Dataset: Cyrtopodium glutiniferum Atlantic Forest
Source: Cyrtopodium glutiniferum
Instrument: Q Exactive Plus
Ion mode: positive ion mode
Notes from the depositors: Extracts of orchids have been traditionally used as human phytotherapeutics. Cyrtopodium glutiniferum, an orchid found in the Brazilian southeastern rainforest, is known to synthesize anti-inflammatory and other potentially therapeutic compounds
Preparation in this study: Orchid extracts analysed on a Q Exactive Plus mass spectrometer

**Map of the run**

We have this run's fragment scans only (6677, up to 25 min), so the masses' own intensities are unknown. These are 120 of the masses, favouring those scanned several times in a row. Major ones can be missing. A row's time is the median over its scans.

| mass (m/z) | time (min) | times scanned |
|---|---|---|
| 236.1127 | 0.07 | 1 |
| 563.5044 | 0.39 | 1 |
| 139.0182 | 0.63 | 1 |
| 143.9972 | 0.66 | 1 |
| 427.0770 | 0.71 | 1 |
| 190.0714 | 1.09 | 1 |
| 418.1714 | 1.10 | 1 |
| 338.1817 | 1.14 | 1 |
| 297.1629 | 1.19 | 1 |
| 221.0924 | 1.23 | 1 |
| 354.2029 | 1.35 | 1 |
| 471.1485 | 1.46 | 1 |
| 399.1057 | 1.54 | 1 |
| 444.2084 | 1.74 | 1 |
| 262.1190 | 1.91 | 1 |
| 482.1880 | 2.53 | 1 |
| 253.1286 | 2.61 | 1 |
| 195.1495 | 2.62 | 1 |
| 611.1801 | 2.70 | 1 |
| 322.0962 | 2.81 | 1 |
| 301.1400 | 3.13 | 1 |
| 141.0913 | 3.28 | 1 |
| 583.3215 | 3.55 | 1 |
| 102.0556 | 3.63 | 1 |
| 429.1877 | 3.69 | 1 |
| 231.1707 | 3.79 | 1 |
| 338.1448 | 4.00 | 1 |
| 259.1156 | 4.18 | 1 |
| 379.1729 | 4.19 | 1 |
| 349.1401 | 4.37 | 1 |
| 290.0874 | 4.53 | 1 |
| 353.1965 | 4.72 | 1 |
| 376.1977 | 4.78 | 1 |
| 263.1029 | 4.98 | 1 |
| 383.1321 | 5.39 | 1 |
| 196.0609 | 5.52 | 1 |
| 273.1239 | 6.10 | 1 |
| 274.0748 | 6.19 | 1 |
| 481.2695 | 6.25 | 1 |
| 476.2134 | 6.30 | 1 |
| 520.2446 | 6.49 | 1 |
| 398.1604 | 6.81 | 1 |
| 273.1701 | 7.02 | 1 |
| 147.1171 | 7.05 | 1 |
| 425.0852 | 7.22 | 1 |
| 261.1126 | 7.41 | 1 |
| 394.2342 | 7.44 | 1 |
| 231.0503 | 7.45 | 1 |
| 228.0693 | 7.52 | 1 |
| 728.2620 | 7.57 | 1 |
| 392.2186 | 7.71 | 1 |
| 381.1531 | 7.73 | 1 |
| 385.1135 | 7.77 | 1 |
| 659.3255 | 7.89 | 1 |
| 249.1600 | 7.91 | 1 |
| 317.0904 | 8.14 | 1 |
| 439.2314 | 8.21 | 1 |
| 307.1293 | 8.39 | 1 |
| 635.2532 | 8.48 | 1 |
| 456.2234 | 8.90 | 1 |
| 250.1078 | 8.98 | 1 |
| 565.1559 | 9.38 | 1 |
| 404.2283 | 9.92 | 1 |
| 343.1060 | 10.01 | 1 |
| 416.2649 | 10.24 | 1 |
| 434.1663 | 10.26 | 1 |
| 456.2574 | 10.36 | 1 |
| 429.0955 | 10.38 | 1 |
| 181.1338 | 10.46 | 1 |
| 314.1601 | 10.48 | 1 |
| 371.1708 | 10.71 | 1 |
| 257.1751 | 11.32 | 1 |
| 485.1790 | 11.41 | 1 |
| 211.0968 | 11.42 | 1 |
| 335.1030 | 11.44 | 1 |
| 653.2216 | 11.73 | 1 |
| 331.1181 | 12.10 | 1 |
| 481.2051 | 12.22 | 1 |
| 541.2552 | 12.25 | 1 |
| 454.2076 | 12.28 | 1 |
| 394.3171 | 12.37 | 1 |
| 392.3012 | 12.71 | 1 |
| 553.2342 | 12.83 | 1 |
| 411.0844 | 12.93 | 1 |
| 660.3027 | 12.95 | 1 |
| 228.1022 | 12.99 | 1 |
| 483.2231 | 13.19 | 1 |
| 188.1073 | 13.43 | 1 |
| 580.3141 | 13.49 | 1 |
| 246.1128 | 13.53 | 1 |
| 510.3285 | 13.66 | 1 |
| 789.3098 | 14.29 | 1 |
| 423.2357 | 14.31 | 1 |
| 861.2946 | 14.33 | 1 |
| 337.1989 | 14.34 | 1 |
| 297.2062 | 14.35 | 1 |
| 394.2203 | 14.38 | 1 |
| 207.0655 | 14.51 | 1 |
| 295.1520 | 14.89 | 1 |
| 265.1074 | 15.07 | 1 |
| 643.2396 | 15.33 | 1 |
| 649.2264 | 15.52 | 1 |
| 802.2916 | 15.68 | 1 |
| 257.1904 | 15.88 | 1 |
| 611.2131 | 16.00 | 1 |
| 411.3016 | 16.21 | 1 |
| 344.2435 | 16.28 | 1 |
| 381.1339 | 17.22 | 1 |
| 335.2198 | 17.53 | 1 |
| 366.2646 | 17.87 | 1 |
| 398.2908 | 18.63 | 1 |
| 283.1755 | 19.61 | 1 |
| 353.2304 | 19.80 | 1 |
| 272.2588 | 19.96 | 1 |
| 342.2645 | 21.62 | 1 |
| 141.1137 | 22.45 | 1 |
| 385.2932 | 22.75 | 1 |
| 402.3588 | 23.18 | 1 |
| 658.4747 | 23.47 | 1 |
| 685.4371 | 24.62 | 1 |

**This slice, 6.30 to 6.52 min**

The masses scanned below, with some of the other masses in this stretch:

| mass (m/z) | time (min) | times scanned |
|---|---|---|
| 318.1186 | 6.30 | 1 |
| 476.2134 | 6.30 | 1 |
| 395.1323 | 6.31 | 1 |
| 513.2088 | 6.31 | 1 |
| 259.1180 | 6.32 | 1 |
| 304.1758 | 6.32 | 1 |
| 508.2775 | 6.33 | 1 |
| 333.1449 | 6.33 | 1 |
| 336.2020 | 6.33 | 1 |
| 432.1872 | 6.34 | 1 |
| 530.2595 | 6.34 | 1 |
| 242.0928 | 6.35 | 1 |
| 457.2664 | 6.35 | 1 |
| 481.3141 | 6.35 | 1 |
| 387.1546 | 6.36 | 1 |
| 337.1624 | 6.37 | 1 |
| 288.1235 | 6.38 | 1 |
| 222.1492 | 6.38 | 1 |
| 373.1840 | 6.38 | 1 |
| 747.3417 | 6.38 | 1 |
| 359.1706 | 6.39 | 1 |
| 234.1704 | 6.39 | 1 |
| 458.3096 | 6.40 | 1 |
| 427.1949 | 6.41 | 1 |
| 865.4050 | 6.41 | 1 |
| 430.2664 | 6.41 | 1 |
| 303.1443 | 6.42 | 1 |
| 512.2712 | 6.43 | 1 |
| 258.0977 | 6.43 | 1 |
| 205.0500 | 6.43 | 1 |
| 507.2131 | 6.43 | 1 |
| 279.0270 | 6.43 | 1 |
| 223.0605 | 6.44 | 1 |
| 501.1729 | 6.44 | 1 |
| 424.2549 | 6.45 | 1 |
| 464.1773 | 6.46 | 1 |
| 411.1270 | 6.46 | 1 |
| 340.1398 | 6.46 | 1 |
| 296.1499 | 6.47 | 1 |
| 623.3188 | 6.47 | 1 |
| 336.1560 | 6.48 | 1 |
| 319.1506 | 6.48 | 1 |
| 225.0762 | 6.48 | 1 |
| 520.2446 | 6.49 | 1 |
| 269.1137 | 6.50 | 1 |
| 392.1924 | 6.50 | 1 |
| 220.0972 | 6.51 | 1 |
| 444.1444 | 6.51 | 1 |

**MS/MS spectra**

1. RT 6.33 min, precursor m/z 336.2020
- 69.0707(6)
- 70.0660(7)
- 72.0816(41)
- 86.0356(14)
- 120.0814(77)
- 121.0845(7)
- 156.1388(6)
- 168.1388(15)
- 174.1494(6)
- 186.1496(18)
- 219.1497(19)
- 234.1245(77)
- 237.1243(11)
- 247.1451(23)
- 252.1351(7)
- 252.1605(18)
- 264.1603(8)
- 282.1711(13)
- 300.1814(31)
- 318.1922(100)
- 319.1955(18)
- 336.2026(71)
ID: Ion formula probably C15H30NO7+. Confidence 0.54.

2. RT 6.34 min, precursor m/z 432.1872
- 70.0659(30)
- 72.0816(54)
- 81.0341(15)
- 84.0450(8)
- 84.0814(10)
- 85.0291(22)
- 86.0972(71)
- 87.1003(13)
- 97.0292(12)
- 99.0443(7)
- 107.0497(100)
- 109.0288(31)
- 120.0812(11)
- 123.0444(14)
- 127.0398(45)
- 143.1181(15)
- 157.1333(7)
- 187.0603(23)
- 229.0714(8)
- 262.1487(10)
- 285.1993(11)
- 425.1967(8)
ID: Assigned product ions: 127.0398 C6H7O3+, 107.0497 C7H7O+. Composition C19H30NO10+; not identified further. Confidence 1.00.

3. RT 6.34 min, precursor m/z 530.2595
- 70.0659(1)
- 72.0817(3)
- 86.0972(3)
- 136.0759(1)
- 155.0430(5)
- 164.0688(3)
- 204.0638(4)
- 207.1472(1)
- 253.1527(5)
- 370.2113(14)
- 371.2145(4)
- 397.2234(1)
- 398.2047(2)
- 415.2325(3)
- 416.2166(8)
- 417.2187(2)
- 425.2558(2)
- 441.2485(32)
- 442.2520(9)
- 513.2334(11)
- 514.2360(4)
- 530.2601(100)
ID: Composition C24H37N5NaO7+; not identified further. Confidence 1.00.

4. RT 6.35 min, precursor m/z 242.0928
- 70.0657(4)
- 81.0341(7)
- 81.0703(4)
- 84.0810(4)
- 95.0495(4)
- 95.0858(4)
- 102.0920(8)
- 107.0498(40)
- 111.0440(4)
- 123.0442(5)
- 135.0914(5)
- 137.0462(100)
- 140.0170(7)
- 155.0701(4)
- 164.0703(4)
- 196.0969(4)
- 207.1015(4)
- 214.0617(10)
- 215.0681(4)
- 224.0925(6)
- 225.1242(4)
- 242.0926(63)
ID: Precursor loses C2H4 to 214.0617. Small ions: 107.0498 C7H7O+, 102.0920 C5H12NO+, 81.0341 C5H5O+.

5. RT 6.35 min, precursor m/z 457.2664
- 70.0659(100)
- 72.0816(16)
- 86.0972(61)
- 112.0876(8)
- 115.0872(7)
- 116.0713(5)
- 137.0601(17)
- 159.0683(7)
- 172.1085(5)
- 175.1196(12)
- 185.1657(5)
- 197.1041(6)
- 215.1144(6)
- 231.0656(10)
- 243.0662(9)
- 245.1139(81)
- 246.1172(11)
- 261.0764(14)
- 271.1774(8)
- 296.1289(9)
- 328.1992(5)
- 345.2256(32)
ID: Ion C21H37N4O7+, likely [M+H]+ of C21H36N4O7; structure open. Confidence 0.99.

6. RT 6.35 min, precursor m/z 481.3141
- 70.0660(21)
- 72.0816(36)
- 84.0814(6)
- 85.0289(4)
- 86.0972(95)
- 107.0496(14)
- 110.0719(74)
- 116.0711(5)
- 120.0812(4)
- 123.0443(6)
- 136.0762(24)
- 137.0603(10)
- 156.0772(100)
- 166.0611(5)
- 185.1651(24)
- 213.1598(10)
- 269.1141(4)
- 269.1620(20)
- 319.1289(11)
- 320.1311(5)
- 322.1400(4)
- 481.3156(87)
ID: Ion C23H41N6O5+, likely [M+H]+ of C23H40N6O5; structure open. Confidence 0.95.

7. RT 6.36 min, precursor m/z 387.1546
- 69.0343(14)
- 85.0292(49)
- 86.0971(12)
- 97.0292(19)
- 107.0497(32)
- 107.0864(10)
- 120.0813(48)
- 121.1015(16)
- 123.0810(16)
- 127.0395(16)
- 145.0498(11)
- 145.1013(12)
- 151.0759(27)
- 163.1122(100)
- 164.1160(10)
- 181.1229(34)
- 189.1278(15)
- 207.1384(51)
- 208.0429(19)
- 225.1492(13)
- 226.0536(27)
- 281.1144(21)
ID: Small ions: 163.1122 C11H15O+, 120.0813 C8H10N+, 107.0497 C7H7O+, 97.0292 C5H5O2+, 85.0292 C4H5O2+. Possible markers: 120.0813 (phenylalanine immonium).

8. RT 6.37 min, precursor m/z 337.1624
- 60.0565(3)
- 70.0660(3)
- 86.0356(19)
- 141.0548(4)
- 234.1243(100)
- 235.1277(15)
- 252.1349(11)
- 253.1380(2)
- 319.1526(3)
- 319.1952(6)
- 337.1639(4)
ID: Not annotated.

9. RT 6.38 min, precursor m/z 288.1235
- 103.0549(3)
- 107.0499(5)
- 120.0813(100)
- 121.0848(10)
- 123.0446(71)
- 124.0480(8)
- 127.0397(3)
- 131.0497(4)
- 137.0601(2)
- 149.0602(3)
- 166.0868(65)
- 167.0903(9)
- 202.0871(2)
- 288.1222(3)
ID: Assigned ions: 166.0868 C9H12NO2+, 123.0446 C7H7O2+, 120.0813 C8H10N+. Ion C16H18NO4+, likely [M+H]+ of C16H17NO4; structure open. Confidence 0.98. Likely class: Carboxylic acids and derivatives.

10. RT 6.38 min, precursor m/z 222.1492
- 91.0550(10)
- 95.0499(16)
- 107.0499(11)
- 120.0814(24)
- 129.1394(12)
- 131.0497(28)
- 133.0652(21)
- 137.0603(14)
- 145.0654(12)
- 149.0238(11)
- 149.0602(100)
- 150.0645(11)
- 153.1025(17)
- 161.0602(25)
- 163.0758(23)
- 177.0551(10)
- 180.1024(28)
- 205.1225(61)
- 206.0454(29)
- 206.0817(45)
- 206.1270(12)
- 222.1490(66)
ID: Ion formula probably C13H20NO2+. Confidence 0.79.

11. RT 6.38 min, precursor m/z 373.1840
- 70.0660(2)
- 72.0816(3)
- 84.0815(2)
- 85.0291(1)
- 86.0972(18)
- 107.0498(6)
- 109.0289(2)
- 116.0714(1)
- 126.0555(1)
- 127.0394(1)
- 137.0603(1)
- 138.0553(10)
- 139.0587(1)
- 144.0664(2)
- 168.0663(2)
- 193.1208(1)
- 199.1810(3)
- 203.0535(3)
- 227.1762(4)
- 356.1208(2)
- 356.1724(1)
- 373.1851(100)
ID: Small ions: 138.0553 C7H8NO2+, 107.0498 C7H7O+, 86.0972 C5H12N+, 72.0816 C4H10N+, 70.0660 C4H8N+. Possible markers: 86.0972 (leucine or isoleucine immonium).

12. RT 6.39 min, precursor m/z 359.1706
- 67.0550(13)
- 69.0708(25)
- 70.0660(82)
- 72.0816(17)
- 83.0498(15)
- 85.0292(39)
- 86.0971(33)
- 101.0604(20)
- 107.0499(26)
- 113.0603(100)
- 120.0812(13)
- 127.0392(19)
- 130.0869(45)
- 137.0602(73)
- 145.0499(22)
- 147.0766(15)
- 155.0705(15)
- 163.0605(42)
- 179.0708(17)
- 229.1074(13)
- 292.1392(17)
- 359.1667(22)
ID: Small ions: 130.0869 C6H12NO2+, 113.0603 C6H9O2+, 86.0971 C5H12N+, 85.0292 C4H5O2+, 70.0660 C4H8N+. Possible markers: 86.0971 (leucine or isoleucine immonium), 70.0660 (proline immonium).

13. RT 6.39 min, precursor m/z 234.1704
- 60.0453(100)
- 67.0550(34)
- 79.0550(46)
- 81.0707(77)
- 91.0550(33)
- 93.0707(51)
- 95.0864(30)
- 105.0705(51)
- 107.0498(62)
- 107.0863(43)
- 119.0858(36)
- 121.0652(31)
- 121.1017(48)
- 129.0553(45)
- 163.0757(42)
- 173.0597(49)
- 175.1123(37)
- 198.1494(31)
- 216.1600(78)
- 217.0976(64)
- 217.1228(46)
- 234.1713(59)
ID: Fragments: 216.1600 C11H22NO3+, 107.0498 C7H7O+, 81.0707 C6H9+, 60.0453 C2H6NO+. Ion formula probably C11H24NO4+. Confidence 0.77.

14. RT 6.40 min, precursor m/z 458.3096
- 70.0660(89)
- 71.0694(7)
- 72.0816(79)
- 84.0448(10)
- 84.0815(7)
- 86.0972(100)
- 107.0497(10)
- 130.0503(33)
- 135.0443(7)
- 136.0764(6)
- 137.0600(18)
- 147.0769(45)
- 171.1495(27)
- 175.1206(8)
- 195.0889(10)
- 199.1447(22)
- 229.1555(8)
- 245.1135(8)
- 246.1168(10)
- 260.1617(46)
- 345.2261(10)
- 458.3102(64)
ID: Small ions: 147.0769 C5H11N2O3+, 130.0503 C5H8NO3+, 86.0972 C5H12N+, 72.0816 C4H10N+, 70.0660 C4H8N+. Possible markers: 86.0972 (leucine or isoleucine immonium), 70.0660 (proline immonium).

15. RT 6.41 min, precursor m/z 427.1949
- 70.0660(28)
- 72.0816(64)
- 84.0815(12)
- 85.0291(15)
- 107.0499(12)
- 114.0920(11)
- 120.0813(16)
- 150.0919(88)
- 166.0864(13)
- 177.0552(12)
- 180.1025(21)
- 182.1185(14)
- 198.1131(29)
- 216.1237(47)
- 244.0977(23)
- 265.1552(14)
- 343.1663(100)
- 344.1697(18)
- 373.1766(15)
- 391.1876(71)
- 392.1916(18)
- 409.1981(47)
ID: Small ions: 150.0919 C9H12NO+, 120.0813 C8H10N+, 85.0291 C4H5O2+, 72.0816 C4H10N+, 70.0660 C4H8N+. Possible markers: 120.0813 (phenylalanine immonium), 70.0660 (proline immonium).

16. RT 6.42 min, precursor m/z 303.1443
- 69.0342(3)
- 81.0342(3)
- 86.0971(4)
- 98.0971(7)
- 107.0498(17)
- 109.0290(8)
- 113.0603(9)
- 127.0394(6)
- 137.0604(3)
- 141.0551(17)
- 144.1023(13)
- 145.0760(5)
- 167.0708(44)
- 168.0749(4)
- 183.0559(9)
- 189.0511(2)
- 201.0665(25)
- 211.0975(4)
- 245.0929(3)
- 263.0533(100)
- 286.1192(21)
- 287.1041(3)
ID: Precursor loses NH3 to 286.1192. Small ions: 144.1023 C7H14NO2+, 141.0551 C7H9O3+, 113.0603 C6H9O2+, 109.0290 C6H5O2+, 107.0498 C7H7O+.

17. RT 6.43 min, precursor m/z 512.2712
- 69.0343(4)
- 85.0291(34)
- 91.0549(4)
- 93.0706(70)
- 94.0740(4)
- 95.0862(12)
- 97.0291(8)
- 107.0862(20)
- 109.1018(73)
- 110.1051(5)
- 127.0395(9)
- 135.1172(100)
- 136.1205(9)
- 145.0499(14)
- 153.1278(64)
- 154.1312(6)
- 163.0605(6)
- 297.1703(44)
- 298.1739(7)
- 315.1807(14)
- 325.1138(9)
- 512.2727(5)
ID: Ion C22H42NO12+, likely [M+NH4]+ of C22H38O12; structure open. Confidence 0.96.

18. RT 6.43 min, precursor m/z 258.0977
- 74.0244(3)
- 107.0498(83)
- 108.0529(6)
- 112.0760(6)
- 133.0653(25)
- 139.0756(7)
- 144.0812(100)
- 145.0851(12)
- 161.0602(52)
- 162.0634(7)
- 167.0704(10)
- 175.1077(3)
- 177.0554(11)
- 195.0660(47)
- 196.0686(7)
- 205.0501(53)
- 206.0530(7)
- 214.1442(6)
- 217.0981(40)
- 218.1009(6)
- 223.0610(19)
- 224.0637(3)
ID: Assigned ions: 223.0610 C11H11O5+, 205.0501 C11H9O4+, 195.0660 C10H11O4+, 161.0602 C10H9O2+, 133.0653 C9H9O+, 107.0498 C7H7O+. Composition C11H16NO6+; not identified further. Confidence 0.99.

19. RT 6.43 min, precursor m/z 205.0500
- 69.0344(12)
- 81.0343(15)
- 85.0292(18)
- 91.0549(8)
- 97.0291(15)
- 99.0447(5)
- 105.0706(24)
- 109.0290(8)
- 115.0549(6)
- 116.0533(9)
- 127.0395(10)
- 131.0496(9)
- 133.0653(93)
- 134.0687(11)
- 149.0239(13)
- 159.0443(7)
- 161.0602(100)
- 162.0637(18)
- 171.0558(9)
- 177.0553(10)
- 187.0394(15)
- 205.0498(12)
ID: Peaks explained: 161.0602 C10H9O2+, 133.0653 C9H9O+, 105.0706 C8H9+, 85.0292 C4H5O2+. Composition C11H9O4+; not identified further. Confidence 1.00.

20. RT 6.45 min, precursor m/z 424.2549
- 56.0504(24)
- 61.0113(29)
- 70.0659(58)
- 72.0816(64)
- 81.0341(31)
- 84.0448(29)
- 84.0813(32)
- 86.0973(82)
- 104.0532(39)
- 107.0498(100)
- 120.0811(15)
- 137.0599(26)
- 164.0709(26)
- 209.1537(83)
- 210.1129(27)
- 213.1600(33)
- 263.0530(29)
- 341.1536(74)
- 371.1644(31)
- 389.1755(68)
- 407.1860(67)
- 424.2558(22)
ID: Small ions: 107.0498 C7H7O+, 86.0973 C5H12N+, 84.0813 C5H10N+, 72.0816 C4H10N+, 70.0659 C4H8N+. Possible markers: 86.0973 (leucine or isoleucine immonium), 84.0813 (lysine or pipecolate immonium), 70.0659 (proline immonium).

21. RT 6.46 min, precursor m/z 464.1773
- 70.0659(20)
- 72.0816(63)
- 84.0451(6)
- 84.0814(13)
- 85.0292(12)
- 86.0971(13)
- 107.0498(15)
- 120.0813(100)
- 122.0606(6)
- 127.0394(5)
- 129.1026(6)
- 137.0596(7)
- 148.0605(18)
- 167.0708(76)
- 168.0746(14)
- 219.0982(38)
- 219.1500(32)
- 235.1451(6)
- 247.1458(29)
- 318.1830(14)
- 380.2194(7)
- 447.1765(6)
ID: Ion formula probably C19H30NO12+. This ion alone may not settle the call. Confidence 0.84.

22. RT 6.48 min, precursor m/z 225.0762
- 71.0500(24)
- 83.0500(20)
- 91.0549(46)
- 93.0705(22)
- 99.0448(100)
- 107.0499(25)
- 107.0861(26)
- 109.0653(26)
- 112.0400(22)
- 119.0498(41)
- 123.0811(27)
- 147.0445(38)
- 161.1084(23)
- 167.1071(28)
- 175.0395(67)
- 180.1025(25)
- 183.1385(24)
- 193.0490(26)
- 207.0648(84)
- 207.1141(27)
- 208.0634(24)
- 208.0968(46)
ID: [M+H]+ of C11H12O5; a weak lead is Sinapic acid, COc1cc(C=CC(=O)O)cc(OC)c1O or something close to it. Confidence 0.68.
Candidates for C11H12O5 [M+H]+, with the chance of each:
  0.25 Sinapic acid, COc1cc(C=CC(=O)O)cc(OC)c1O
  0.75 other

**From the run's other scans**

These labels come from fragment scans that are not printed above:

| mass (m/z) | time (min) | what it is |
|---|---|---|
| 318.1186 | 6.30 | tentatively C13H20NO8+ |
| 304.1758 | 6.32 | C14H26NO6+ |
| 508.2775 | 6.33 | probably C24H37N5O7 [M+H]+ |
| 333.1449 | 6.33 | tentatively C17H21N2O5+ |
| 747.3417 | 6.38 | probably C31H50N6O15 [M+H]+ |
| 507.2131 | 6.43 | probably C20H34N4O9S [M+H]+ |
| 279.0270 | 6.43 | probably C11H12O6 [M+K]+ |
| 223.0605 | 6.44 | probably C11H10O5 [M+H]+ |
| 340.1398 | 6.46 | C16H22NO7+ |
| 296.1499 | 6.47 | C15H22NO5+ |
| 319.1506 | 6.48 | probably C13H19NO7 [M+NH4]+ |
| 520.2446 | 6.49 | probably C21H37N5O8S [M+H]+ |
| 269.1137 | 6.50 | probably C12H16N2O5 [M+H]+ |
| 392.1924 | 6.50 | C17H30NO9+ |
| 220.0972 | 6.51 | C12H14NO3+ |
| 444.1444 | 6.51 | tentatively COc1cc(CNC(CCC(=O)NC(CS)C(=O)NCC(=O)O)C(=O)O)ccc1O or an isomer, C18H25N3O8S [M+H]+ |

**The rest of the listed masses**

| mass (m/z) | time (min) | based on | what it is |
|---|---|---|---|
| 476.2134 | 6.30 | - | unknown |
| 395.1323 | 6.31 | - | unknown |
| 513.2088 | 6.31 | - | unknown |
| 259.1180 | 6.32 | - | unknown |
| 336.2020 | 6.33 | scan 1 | tentatively C15H30NO7+ |
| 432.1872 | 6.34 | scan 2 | C19H30NO10+ |
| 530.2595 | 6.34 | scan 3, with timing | probably [M+Na]+ of the molecule that gives 508.2775 (C24H37N5O7) |
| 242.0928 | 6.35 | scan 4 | unknown |
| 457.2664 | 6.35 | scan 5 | probably C21H36N4O7 [M+H]+ |
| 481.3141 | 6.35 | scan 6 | probably C23H40N6O5 [M+H]+ |
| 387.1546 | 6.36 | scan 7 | unknown |
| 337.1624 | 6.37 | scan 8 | unknown |
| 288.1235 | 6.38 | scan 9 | probably C16H17NO4 [M+H]+ |
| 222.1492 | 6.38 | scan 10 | tentatively C13H20NO2+ |
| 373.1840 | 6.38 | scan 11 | unknown |
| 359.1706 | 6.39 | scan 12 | unknown |
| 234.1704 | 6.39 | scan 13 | tentatively C11H24NO4+ |
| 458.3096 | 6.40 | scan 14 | unknown |
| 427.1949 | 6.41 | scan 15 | unknown |
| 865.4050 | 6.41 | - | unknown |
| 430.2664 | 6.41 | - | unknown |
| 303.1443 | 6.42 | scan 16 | unknown |
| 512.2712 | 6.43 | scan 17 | probably C22H38O12 [M+NH4]+ |
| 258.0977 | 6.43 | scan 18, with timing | probably [M+NH4]+ of the molecule that gives 279.0270 (C11H12O6) |
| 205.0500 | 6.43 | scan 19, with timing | probably [M+H-H2O]+ of the molecule that gives 223.0605 (C11H10O5) |
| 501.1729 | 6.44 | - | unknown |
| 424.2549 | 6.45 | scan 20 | unknown |
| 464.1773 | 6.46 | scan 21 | tentatively C19H30NO12+ |
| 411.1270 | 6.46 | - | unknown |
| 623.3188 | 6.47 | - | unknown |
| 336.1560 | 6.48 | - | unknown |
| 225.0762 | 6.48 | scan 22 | tentatively Sinapic acid or an isomer, C11H12O5 [M+H]+ |

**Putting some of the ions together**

- At 6.33 min, 2 masses probably come from one molecule, C24H37N5O7: 508.2775 [M+H]+ and 530.2595 [M+Na]+.
- At 6.43 min, 2 masses probably come from one molecule, C11H12O6: 279.0270 [M+K]+ and 258.0977 [M+NH4]+.
- At 6.44 min, 2 masses probably come from one molecule, C11H10O5: 223.0605 [M+H]+ and 205.0500 [M+H-H2O]+.